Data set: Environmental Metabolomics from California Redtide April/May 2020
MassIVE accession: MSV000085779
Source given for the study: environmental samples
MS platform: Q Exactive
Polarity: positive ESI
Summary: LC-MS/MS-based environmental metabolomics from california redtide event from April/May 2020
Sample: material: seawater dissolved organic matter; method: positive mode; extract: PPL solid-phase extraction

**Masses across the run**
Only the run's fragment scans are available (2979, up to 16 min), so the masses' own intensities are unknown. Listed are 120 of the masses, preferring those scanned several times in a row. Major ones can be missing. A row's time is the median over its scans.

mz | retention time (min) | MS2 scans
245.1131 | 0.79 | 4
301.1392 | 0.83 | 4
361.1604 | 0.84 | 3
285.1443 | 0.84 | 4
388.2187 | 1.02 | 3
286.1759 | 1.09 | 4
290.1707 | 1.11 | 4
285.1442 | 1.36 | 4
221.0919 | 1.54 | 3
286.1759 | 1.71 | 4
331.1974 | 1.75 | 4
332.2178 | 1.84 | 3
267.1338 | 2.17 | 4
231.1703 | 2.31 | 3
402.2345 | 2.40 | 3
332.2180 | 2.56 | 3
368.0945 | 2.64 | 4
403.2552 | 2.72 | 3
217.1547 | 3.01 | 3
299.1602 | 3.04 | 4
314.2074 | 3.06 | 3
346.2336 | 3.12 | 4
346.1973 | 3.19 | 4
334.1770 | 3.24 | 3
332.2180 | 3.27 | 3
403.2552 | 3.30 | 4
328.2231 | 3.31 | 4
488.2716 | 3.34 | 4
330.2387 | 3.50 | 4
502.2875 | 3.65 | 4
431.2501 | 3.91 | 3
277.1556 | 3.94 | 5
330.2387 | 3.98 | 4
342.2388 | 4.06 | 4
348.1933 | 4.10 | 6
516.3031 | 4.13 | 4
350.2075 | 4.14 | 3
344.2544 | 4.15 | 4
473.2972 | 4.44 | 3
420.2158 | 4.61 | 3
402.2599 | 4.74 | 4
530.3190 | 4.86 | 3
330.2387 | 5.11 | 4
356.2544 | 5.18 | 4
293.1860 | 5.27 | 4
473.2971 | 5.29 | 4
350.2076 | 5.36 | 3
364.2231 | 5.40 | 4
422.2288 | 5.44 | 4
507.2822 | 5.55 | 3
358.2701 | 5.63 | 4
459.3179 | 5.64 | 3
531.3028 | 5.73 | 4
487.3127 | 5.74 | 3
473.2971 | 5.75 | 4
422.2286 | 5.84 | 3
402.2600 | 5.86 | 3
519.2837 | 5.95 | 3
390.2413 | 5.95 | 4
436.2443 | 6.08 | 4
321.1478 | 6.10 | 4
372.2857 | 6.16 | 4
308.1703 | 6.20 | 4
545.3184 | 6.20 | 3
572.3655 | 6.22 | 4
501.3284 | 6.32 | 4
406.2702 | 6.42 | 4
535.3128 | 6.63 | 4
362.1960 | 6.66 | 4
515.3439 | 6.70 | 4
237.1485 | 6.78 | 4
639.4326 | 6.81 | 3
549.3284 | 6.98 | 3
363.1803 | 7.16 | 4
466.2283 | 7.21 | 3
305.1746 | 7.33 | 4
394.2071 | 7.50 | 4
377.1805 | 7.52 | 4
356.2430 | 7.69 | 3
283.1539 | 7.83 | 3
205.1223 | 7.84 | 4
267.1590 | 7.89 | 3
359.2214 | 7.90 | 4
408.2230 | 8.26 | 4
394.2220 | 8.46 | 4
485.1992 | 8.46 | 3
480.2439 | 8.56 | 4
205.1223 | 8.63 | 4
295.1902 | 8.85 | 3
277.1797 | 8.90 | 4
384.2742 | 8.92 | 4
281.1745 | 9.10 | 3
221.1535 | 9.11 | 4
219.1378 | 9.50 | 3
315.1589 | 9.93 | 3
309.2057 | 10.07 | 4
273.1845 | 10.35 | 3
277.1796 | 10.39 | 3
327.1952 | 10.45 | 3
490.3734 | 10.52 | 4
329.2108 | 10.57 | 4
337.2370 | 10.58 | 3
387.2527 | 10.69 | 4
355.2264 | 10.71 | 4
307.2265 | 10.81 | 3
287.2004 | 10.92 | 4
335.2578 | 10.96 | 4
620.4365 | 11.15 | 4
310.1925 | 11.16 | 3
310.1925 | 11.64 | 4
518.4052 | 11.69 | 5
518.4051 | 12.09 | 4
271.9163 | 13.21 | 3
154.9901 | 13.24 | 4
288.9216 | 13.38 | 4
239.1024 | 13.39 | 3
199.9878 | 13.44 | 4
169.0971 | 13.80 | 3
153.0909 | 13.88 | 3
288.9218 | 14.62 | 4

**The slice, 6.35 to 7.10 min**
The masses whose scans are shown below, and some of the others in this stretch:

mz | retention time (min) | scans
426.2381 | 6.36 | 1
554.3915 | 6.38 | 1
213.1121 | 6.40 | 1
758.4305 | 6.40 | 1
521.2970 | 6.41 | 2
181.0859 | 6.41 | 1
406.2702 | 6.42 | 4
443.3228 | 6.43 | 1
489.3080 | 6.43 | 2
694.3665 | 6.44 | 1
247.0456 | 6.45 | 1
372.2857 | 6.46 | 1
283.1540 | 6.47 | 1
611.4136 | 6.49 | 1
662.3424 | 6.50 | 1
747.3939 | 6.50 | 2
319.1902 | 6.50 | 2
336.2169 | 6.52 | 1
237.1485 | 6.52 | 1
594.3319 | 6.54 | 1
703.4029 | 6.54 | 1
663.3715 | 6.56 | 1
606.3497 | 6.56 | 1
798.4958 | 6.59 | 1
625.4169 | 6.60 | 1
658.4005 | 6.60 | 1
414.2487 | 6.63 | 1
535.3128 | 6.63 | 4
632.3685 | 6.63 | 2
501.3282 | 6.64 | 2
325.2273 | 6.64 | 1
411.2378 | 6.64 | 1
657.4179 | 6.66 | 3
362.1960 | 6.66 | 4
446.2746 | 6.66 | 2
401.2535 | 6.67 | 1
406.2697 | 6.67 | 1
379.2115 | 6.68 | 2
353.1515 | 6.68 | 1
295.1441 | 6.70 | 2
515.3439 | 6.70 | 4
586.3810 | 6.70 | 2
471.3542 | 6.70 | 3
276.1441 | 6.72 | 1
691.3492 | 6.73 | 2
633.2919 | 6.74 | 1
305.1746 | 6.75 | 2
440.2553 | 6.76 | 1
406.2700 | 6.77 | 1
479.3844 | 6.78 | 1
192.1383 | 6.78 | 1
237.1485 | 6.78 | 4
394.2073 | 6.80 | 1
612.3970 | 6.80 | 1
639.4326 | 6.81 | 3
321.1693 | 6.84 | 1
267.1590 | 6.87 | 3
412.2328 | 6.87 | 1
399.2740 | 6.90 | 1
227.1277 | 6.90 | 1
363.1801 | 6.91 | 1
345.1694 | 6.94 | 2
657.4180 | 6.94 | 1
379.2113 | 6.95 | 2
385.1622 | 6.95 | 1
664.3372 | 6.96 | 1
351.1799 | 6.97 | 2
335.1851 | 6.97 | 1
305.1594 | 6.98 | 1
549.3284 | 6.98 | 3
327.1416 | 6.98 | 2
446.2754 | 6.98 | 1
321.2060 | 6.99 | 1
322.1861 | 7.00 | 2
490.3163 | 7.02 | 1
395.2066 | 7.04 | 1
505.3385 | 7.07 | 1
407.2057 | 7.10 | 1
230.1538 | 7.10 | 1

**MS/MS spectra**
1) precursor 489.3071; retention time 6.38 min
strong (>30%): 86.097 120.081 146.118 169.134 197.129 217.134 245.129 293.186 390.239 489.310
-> Ion formula probably C26H41N4O5+.
Peaks: 86.097 = C5H12N+; 120.081 = C8H10N+; 146.118 = C7H16NO2+; 169.134 = C9H17N2O+; 197.129 = C10H17N2O2+; 217.134 = C13H17N2O+; 245.129 = C14H17N2O2+; 293.186 = C16H25N2O3+; 390.239 = C21H32N3O4+ loss of C5H9NO; 489.310 = precursor

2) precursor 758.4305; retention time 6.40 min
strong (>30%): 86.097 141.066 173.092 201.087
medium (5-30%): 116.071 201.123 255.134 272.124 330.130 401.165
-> Ion formula probably C34H60N7O12+.
Peaks: 86.097 = C5H12N+; 116.071 = C5H10NO2+; 141.066 = C6H9N2O2+; 173.092 = C7H13N2O3+; 201.087 = C8H13N2O4+; 201.123 = C9H17N2O3+; 255.134 = C12H19N2O4+; 272.124 = C11H18N3O5+; 330.130 = C13H20N3O7+

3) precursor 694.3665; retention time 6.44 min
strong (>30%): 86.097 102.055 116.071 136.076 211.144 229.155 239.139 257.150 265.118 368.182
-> Ion C33H52N5O11+, likely [M+H]+ of C33H51N5O11; structure open.
Peaks: 86.097 = C5H12N+; 102.055 = C4H8NO2+; 116.071 = C5H10NO2+; 136.076 = C8H10NO+; 211.144 = C11H19N2O2+; 229.155 = C11H21N2O3+; 239.139 = C12H19N2O3+; 257.150 = C12H21N2O4+; 265.118 = C13H17N2O4+; 368.182 = C17H26N3O6+

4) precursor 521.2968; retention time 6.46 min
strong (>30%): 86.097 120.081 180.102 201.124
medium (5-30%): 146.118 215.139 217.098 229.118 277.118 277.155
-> Ion C26H41N4O7+, likely [M+H]+ of C26H40N4O7; structure open.
Peaks: 86.097 = C5H12N+; 120.081 = C8H10N+; 146.118 = C7H16NO2+; 180.102 = C10H14NO2+; 201.124 = C9H17N2O3+; 215.139 = C10H19N2O3+; 217.098 = C12H13N2O2+; 229.118 = C10H17N2O4+; 277.118 = C14H17N2O4+; 277.155 = C15H21N2O3+

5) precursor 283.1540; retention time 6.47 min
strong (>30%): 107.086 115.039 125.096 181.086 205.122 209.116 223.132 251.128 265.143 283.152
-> Ion C15H23O5+, likely [M+H]+ of C15H22O5; structure open.
Peaks: 107.086 = C8H11+; 115.039 = C5H7O3+; 125.096 = C8H13O+; 181.086 = C10H13O3+; 205.122 = C13H17O2+ loss of C2H6O3; 209.116 = C12H17O3+ loss of C3H6O2; 223.132 = C13H19O3+ loss of C2H4O2; 251.128 = C14H19O4+ loss of CH4O; 283.152 = precursor

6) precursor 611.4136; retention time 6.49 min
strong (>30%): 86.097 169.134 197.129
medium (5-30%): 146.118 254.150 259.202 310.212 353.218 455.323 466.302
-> Fragments with one fitting formula: 169.134 C9H17N2O+, 146.118 C7H16NO2+, 86.097 C5H12N+.

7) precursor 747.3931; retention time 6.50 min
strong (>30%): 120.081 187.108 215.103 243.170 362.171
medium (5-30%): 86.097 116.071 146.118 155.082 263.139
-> Fragments with one fitting formula: 155.082 C7H11N2O2+, 146.118 C7H16NO2+, 120.081 C8H10N+, 116.071 C5H10NO2+, 86.097 C5H12N+.

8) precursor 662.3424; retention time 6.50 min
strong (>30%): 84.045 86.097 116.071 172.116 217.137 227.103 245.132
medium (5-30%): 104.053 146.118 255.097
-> Ion C29H52N5O10S+, likely [M+H]+ of C29H51N5O10S; structure open.
Peaks: 84.045 = C4H6NO+; 86.097 = C5H12N+; 104.053 = C4H10NS+; 116.071 = C5H10NO2+; 146.118 = C7H16NO2+; 172.116 = C9H18NS+; 217.137 = C10H21N2OS+; 227.103 = C10H15N2O4+; 255.097 = C11H15N2O5+

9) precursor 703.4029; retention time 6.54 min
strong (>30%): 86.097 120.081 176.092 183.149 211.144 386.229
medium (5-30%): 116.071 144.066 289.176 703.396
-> Fragments with one fitting formula: 144.066 C6H10NO3+, 120.081 C8H10N+, 116.071 C5H10NO2+, 86.097 C5H12N+.

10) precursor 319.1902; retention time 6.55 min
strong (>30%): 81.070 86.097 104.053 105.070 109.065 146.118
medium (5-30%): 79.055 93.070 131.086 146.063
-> Fragments with one fitting formula: 146.118 C7H16NO2+, 131.086 C10H11+, 109.065 C7H9O+, 105.070 C8H9+, 93.070 C7H9+, 86.097 C5H12N+, 81.070 C6H9+, 79.055 C6H7+.

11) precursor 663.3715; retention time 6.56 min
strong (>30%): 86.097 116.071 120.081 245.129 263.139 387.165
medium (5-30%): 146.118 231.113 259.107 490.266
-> Ion formula probably C32H56KN4O8+. This ion alone may not settle the call.
Peaks: 86.097 = C5H12N+; 116.071 = C5H10NO2+; 120.081 = C8H10N+; 146.118 = C7H16NO2+; 231.113 = C13H15N2O2+; 245.129 = C14H17N2O2+; 259.107 = C14H15N2O3+; 263.139 = C14H19N2O3+; 387.165 = C14H28KN4O6+

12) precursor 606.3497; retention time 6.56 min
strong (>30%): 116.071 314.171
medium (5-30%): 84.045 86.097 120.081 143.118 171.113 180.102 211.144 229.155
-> Ion C30H48N5O8+, likely [M+H]+ of C30H47N5O8; structure open.
Peaks: 84.045 = C4H6NO+; 86.097 = C5H12N+; 116.071 = C5H10NO2+; 120.081 = C8H10N+; 143.118 = C7H15N2O+; 171.113 = C8H15N2O2+; 180.102 = C10H14NO2+; 211.144 = C11H19N2O2+; 229.155 = C11H21N2O3+; 314.171 = C14H24N3O5+

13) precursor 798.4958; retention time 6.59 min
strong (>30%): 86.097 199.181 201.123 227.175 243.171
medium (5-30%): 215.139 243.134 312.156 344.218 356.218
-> Fragments with one fitting formula: 86.097 C5H12N+.

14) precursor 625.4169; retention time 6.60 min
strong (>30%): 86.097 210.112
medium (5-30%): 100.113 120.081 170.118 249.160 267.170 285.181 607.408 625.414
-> Ion C32H57N4O8+, likely [M+H]+ of C32H56N4O8; structure open.
Peaks: 86.097 = C5H12N+; 100.113 = C6H14N+; 120.081 = C8H10N+; 170.118 = C9H16NO2+; 210.112 = C11H16NO3+; 249.160 = C14H21N2O2+; 267.170 = C14H23N2O3+; 285.181 = C14H25N2O4+; 607.408 = C32H55N4O7+ loss of H2O; 625.414 = precursor

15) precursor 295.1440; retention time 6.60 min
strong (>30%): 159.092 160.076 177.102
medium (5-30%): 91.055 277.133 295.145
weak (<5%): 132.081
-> Ion C18H19N2O2+, likely [M+H]+ of C18H18N2O2; structure open.
Peaks: 91.055 = C7H7+; 132.081 = C9H10N+; 159.092 = C10H11N2+; 160.076 = C10H10NO+; 177.102 = C10H13N2O+; 277.133 = C18H17N2O+ loss of H2O; 295.145 = precursor
Candidates for C18H18N2O2 [M+H]+, with the chance of each: 0.06 O=C(Cc1ccccc1)NCCc1c[nH]c2ccc(O)cc12 (in silico); 0.04 N-[2-(2-oxo-1,3-dihydroindol-3-yl)ethyl]-2-phenylacetamide, O=C(Cc1ccccc1)NCCC1C(=O)Nc2ccccc21; 0.90 other

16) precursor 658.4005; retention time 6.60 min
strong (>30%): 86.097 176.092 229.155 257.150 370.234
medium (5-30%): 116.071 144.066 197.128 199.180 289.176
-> Fragments with one fitting formula: 144.066 C6H10NO3+, 116.071 C5H10NO2+, 86.097 C5H12N+.

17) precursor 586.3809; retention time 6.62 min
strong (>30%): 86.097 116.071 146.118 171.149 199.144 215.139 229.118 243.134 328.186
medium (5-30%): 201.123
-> Ion C28H52N5O8+, likely [M+H]+ of C28H51N5O8; structure open. Class: Carboxylic acids and derivatives.
Peaks: 86.097 = C5H12N+; 116.071 = C5H10NO2+; 146.118 = C7H16NO2+; 171.149 = C9H19N2O+; 199.144 = C10H19N2O2+; 201.123 = C9H17N2O3+; 215.139 = C10H19N2O3+; 229.118 = C10H17N2O4+; 243.134 = C11H19N2O4+; 328.186 = C15H26N3O5+

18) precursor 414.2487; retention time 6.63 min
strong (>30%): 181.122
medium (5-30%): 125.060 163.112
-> Ion C21H36NO7+, likely [M+NH4]+ of C21H32O7; structure open.
Peaks: 125.060 = C7H9O2+; 163.112 = C11H15O+; 181.122 = C11H17O2+

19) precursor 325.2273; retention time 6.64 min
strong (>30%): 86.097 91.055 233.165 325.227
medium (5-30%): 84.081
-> Putatively Denatonium (C21H29N2O, [M]+): c1ccc(C[N+](CC)(CC)CC(=O)Nc2c(C)cccc2C)cc1.
Peaks: 84.081 = C5H10N+; 86.097 = C5H12N+; 91.055 = C7H7+ benzyl/tropylium; 233.165 = C14H21N2O+ loss of C7H8; 325.227 = precursor

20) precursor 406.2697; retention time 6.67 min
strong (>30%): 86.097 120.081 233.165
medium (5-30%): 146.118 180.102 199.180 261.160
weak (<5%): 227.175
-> Ion C22H36N3O4+, likely [M+H]+ of C22H35N3O4; structure open.
Peaks: 86.097 = C5H12N+; 120.081 = C8H10N+; 146.118 = C7H16NO2+; 180.102 = C10H14NO2+; 199.180 = C11H23N2O+; 227.175 = C12H23N2O2+; 233.165 = C14H21N2O+; 261.160 = C15H21N2O2+

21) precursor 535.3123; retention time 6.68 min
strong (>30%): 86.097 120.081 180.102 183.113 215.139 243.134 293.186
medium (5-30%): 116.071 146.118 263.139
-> Ion C27H43N4O7+, likely [M+H]+ of C27H42N4O7; structure open.
Peaks: 86.097 = C5H12N+; 116.071 = C5H10NO2+; 120.081 = C8H10N+; 146.118 = C7H16NO2+; 180.102 = C10H14NO2+; 183.113 = C9H15N2O2+; 215.139 = C10H19N2O3+; 243.134 = C11H19N2O4+; 263.139 = C14H19N2O3+; 293.186 = C16H25N2O3+

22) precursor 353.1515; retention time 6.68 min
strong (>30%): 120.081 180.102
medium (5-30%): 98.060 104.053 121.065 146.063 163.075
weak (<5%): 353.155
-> Ion C17H25N2O4S+, likely [M+H]+ of C17H24N2O4S; structure open.
Peaks: 98.060 = C5H8NO+; 104.053 = C4H10NS+; 120.081 = C8H10N+; 121.065 = C8H9O+; 146.063 = C6H12NOS+; 163.075 = C10H11O2+; 180.102 = C10H14NO2+; 353.155 = precursor
Candidates for C17H24N2O4S [M+H]+, with the chance of each: 0.23 COC(=O)C(Cc1ccccc1)NC(=O)C(CCSC)NC(C)=O (in silico); 0.77 other

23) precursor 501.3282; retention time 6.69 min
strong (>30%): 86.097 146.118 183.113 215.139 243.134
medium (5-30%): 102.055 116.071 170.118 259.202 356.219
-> Ion C24H45N4O7+, likely [M+H]+ of C24H44N4O7; structure open. Class: Polypeptides.
Peaks: 86.097 = C5H12N+; 102.055 = C4H8NO2+; 116.071 = C5H10NO2+; 146.118 = C7H16NO2+; 170.118 = C9H16NO2+; 183.113 = C9H15N2O2+; 215.139 = C10H19N2O3+; 243.134 = C11H19N2O4+; 259.202 = C13H27N2O3+; 356.219 = C17H30N3O5+

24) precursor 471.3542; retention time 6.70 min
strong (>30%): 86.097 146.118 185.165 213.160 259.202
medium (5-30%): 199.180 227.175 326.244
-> Ion C24H47N4O5+, likely [M+H]+ of C24H46N4O5; structure open.
Peaks: 86.097 = C5H12N+; 146.118 = C7H16NO2+; 185.165 = C10H21N2O+; 199.180 = C11H23N2O+; 213.160 = C11H21N2O2+; 227.175 = C12H23N2O2+; 259.202 = C13H27N2O3+; 326.244 = C17H32N3O3+

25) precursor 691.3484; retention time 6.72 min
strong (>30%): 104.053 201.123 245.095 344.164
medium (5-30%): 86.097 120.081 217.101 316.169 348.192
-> Composition C33H51N6O8S+; not identified further.
Peaks: 86.097 = C5H12N+; 104.053 = C4H10NS+; 120.081 = C8H10N+; 201.123 = C9H17N2O3+; 245.095 = C10H17N2O3S+; 316.169 = C14H26N3O3S+; 348.192 = C18H26N3O4+

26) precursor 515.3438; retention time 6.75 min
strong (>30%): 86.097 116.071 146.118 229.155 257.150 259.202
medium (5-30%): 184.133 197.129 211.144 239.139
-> Ion C25H47N4O7+, likely [M+H]+ of C25H46N4O7; structure open.
Peaks: 86.097 = C5H12N+; 116.071 = C5H10NO2+; 146.118 = C7H16NO2+; 184.133 = C10H18NO2+; 197.129 = C10H17N2O2+; 211.144 = C11H19N2O2+; 229.155 = C11H21N2O3+; 239.139 = C12H19N2O3+; 257.150 = C12H21N2O4+; 259.202 = C13H27N2O3+

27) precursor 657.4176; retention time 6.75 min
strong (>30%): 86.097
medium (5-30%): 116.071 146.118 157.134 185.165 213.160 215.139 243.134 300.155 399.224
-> Ion C31H57N6O9+, likely [M+H]+ of C31H56N6O9; structure open.
Peaks: 86.097 = C5H12N+; 116.071 = C5H10NO2+; 146.118 = C7H16NO2+; 157.134 = C8H17N2O+; 185.165 = C10H21N2O+; 213.160 = C11H21N2O2+; 215.139 = C10H19N2O3+; 243.134 = C11H19N2O4+; 300.155 = C13H22N3O5+; 399.224 = C18H31N4O6+

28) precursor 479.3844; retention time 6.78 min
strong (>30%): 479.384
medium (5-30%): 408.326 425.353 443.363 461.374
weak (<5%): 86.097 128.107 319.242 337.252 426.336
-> Formula C28H50N2O4, ion [M+H]+. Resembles Putrescine-CA (CC(CCC(=O)NCCCCN)C1CCC2C3C(O)CC4CC(O)CCC4(C)C3CC(O)C12C) but not peak for peak; possibly an isomer.
Peaks: 128.107 = C7H14NO+; 408.326 = C28H42NO+; 425.353 = C28H45N2O+ loss of 3 H2O; 426.336 = C28H44NO2+ loss of 2 H2O + NH3; 443.363 = C28H47N2O2+ loss of 2 H2O; 461.374 = C28H49N2O3+ loss of H2O; 479.384 = precursor

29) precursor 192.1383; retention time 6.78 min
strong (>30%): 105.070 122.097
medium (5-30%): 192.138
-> Ion C12H18NO+, likely [M+H]+ of C12H17NO; structure open.
Peaks: 105.070 = C8H9+ loss of C4H9NO; 122.097 = C8H12N+ loss of C4H6O; 192.138 = precursor
Candidates for C12H17NO [M+H]+, with the chance of each: 0.12 N-Phenethylisobutyramide, CC(C)C(=O)NCCc1ccccc1; 0.05 C4 0 N-Acyl 2-phenylethylamine, CCCC(=O)NCCc1ccccc1; 0.83 other

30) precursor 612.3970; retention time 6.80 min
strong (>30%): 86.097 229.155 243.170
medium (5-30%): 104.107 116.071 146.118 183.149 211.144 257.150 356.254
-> Ion formula probably C30H54N5O8+.
Peaks: 86.097 = C5H12N+; 104.107 = C5H14NO+; 116.071 = C5H10NO2+; 146.118 = C7H16NO2+; 183.149 = C10H19N2O+; 211.144 = C11H19N2O2+; 229.155 = C11H21N2O3+; 243.170 = C12H23N2O3+; 257.150 = C12H21N2O4+; 356.254 = C18H34N3O4+

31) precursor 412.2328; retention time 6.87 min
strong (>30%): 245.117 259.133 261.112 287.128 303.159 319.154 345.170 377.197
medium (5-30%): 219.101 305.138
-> Composition C21H34NO7+; not identified further.
Peaks: 219.101 = C13H15O3+; 303.159 = C18H23O4+; 319.154 = C18H23O5+; 345.170 = C20H25O5+; 377.197 = C21H29O6+ loss of H2O + NH3

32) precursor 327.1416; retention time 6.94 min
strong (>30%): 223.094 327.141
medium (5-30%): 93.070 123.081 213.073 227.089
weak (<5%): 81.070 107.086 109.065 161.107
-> Ion C14H24NaO7+, likely [M+Na]+ of C14H24O7; structure open. This ion alone may not settle the call.
Peaks: 81.070 = C6H9+; 93.070 = C7H9+; 107.086 = C8H11+; 109.065 = C7H9O+; 123.081 = C8H11O+; 213.073 = C8H14NaO5+; 223.094 = C10H16NaO4+; 227.089 = C9H16NaO5+; 327.141 = precursor

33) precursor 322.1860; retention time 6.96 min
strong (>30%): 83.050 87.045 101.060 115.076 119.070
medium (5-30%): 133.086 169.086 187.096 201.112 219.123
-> Elutes with scan 32, and the two masses fit one molecule, C14H24O7, as [M+Na]+ there and [M+NH4]+ here. The ion is then C14H28NO7+.
Peaks: 83.050 = C5H7O+; 87.045 = C4H7O2+; 101.060 = C5H9O2+; 115.076 = C6H11O2+; 119.070 = C5H11O3+; 133.086 = C6H13O3+; 169.086 = C9H13O3+; 187.096 = C9H15O4+; 201.112 = C10H17O4+; 219.123 = C10H19O5+
Candidates for C14H24O7 [M+NH4]+, with the chance of each: 0.14 COC(=O)CC(C)OC(=O)CC(C)OC(=O)CC(C)OC; 0.03 CCC(CC(=O)OC(C)CC(=O)OC)OC(=O)CC(C)O (in silico); 0.83 other

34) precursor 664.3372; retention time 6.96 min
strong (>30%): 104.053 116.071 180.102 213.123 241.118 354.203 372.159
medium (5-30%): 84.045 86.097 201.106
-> Ion C32H50N5O8S+, likely [M+H]+ of C32H49N5O8S; structure open. Class: Polypeptides.
Peaks: 84.045 = C4H6NO+; 86.097 = C5H12N+; 104.053 = C4H10NS+; 116.071 = C5H10NO2+; 180.102 = C10H14NO2+; 201.106 = C9H17N2OS+; 213.123 = C10H17N2O3+; 241.118 = C11H17N2O4+; 354.203 = C17H28N3O5+; 372.159 = C16H26N3O5S+

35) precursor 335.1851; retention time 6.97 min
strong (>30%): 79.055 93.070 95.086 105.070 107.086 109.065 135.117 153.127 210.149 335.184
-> Composition C19H27O5+; not identified further.
Peaks: 79.055 = C6H7+; 93.070 = C7H9+; 95.086 = C7H11+; 105.070 = C8H9+; 107.086 = C8H11+; 109.065 = C7H9O+; 135.117 = C10H15+; 153.127 = C10H17O+; 335.184 = precursor

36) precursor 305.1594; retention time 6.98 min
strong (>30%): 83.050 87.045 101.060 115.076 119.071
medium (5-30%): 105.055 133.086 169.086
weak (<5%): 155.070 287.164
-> Comes out with scan 32, and the two masses fit one molecule, C14H24O7, as [M+Na]+ there and [M+H]+ here. That would make the ion C14H25O7+.
Peaks: 83.050 = C5H7O+; 87.045 = C4H7O2+; 101.060 = C5H9O2+; 105.055 = C4H9O3+; 115.076 = C6H11O2+; 119.071 = C5H11O3+; 133.086 = C6H13O3+; 155.070 = C8H11O3+; 169.086 = C9H13O3+

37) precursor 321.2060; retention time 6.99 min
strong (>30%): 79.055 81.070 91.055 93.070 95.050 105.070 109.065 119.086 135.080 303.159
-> Composition C19H29O4+; not identified further.
Peaks: 79.055 = C6H7+; 81.070 = C6H9+; 91.055 = C7H7+; 93.070 = C7H9+; 95.050 = C6H7O+; 105.070 = C8H9+; 109.065 = C7H9O+; 119.086 = C9H11+; 135.080 = C9H11O+

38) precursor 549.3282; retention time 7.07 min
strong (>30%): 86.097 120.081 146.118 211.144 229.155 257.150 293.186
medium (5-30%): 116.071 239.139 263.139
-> Ion C28H45N4O7+, likely [M+H]+ of C28H44N4O7; structure open.
Peaks: 86.097 = C5H12N+; 116.071 = C5H10NO2+; 120.081 = C8H10N+; 146.118 = C7H16NO2+; 211.144 = C11H19N2O2+; 229.155 = C11H21N2O3+; 239.139 = C12H19N2O3+; 257.150 = C12H21N2O4+; 263.139 = C14H19N2O3+; 293.186 = C16H25N2O3+

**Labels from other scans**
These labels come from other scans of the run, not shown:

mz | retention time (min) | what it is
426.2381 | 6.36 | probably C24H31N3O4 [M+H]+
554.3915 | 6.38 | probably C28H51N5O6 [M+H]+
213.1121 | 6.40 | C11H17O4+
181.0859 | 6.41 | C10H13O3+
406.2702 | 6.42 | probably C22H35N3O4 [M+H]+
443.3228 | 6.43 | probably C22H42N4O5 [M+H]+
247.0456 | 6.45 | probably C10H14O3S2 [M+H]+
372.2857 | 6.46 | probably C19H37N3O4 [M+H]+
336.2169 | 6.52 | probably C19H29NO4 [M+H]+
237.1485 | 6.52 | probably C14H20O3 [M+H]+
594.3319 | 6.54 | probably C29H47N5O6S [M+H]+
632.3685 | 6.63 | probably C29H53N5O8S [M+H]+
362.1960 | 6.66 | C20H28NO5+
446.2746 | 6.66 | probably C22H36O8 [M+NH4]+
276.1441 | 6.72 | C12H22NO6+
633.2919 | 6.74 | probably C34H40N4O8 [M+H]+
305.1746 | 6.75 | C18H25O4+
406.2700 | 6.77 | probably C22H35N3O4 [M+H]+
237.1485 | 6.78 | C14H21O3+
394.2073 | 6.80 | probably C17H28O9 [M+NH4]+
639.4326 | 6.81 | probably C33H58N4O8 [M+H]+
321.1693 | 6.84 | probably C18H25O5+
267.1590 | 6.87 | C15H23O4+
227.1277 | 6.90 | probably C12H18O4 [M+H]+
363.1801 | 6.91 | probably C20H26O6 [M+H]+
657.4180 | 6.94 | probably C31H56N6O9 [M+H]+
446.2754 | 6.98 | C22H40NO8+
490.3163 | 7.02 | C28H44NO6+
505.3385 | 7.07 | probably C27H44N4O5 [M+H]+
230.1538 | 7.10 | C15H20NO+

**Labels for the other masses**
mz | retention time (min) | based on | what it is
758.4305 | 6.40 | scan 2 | tentatively C34H60N7O12+
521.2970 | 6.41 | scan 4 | probably C26H40N4O7 [M+H]+
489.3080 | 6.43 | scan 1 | tentatively C26H41N4O5+
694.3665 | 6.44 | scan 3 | probably C33H51N5O11 [M+H]+
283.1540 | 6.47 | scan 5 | probably C15H22O5 [M+H]+
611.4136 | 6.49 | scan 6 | unknown
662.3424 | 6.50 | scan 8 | probably C29H51N5O10S [M+H]+
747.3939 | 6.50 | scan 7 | unknown
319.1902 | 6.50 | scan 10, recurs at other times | unknown (perhaps background, or a peak's tail)
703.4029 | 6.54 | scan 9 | unknown
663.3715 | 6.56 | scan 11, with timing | probably [M+K]+ of the molecule that gives 625.4169 (C32H56N4O8)
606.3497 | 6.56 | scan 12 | probably C30H47N5O8 [M+H]+
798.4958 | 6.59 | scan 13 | unknown
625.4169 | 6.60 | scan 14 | probably C32H56N4O8 [M+H]+
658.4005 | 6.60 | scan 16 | unknown
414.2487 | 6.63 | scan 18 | probably C21H32O7 [M+NH4]+
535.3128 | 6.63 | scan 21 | probably C27H42N4O7 [M+H]+
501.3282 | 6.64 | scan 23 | probably C24H44N4O7 [M+H]+
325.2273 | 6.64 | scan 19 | putatively Denatonium, C21H29N2O [M]+, usually a lab contaminant
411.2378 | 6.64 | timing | probably [M+H-H2O]+ of the molecule that gives 446.2746 (C22H36O8)
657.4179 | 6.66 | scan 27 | probably C31H56N6O9 [M+H]+
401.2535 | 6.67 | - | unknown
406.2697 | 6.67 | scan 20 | probably C22H35N3O4 [M+H]+
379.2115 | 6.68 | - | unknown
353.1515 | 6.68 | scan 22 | probably C17H24N2O4S [M+H]+
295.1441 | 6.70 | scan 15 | probably C18H18N2O2 [M+H]+
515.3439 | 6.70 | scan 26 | probably C25H46N4O7 [M+H]+
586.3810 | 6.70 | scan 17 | probably C28H51N5O8 [M+H]+
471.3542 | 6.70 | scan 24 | probably C24H46N4O5 [M+H]+
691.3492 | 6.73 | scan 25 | C33H51N6O8S+
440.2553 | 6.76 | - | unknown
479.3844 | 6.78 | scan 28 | tentatively Putrescine-CA or an isomer, C28H50N2O4 [M+H]+
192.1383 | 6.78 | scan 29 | probably C12H17NO [M+H]+
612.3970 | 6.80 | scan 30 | tentatively C30H54N5O8+
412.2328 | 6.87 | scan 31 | C21H34NO7+
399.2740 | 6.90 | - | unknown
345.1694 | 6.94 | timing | probably [M+H-H2O]+ of the molecule that gives 363.1801 (C20H26O6)
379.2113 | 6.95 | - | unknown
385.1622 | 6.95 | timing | probably [M+Na]+ of the molecule that gives 363.1801 (C20H26O6)
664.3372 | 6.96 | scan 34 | probably C32H49N5O8S [M+H]+
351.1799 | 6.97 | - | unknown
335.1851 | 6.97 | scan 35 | C19H27O5+
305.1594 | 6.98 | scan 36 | probably C14H24O7 [M+H]+
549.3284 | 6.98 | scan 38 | probably C28H44N4O7 [M+H]+
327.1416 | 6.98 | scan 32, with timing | probably [M+Na]+ of the molecule that gives 305.1594 (C14H24O7)
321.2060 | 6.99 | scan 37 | C19H29O4+
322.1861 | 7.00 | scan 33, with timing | probably [M+NH4]+ of the molecule that gives 305.1594 (C14H24O7)
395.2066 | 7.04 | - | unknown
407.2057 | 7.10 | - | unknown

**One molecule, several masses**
- At 6.60 min, 2 masses probably come from one molecule, C32H56N4O8: 625.4169 [M+H]+ and 663.3715 [M+K]+.
- At 6.66 min, 2 masses probably come from one molecule, C22H36O8: 446.2746 [M+NH4]+ and 411.2378 [M+H-H2O]+.
- At 6.91 min, 3 masses probably come from one molecule, C20H26O6: 363.1801 [M+H]+, 385.1622 [M+Na]+ and 345.1694 [M+H-H2O]+.
- At 6.98 min, 3 masses probably come from one molecule, C14H24O7: 305.1594 [M+H]+, 327.1416 [M+Na]+ and 322.1861 [M+NH4]+.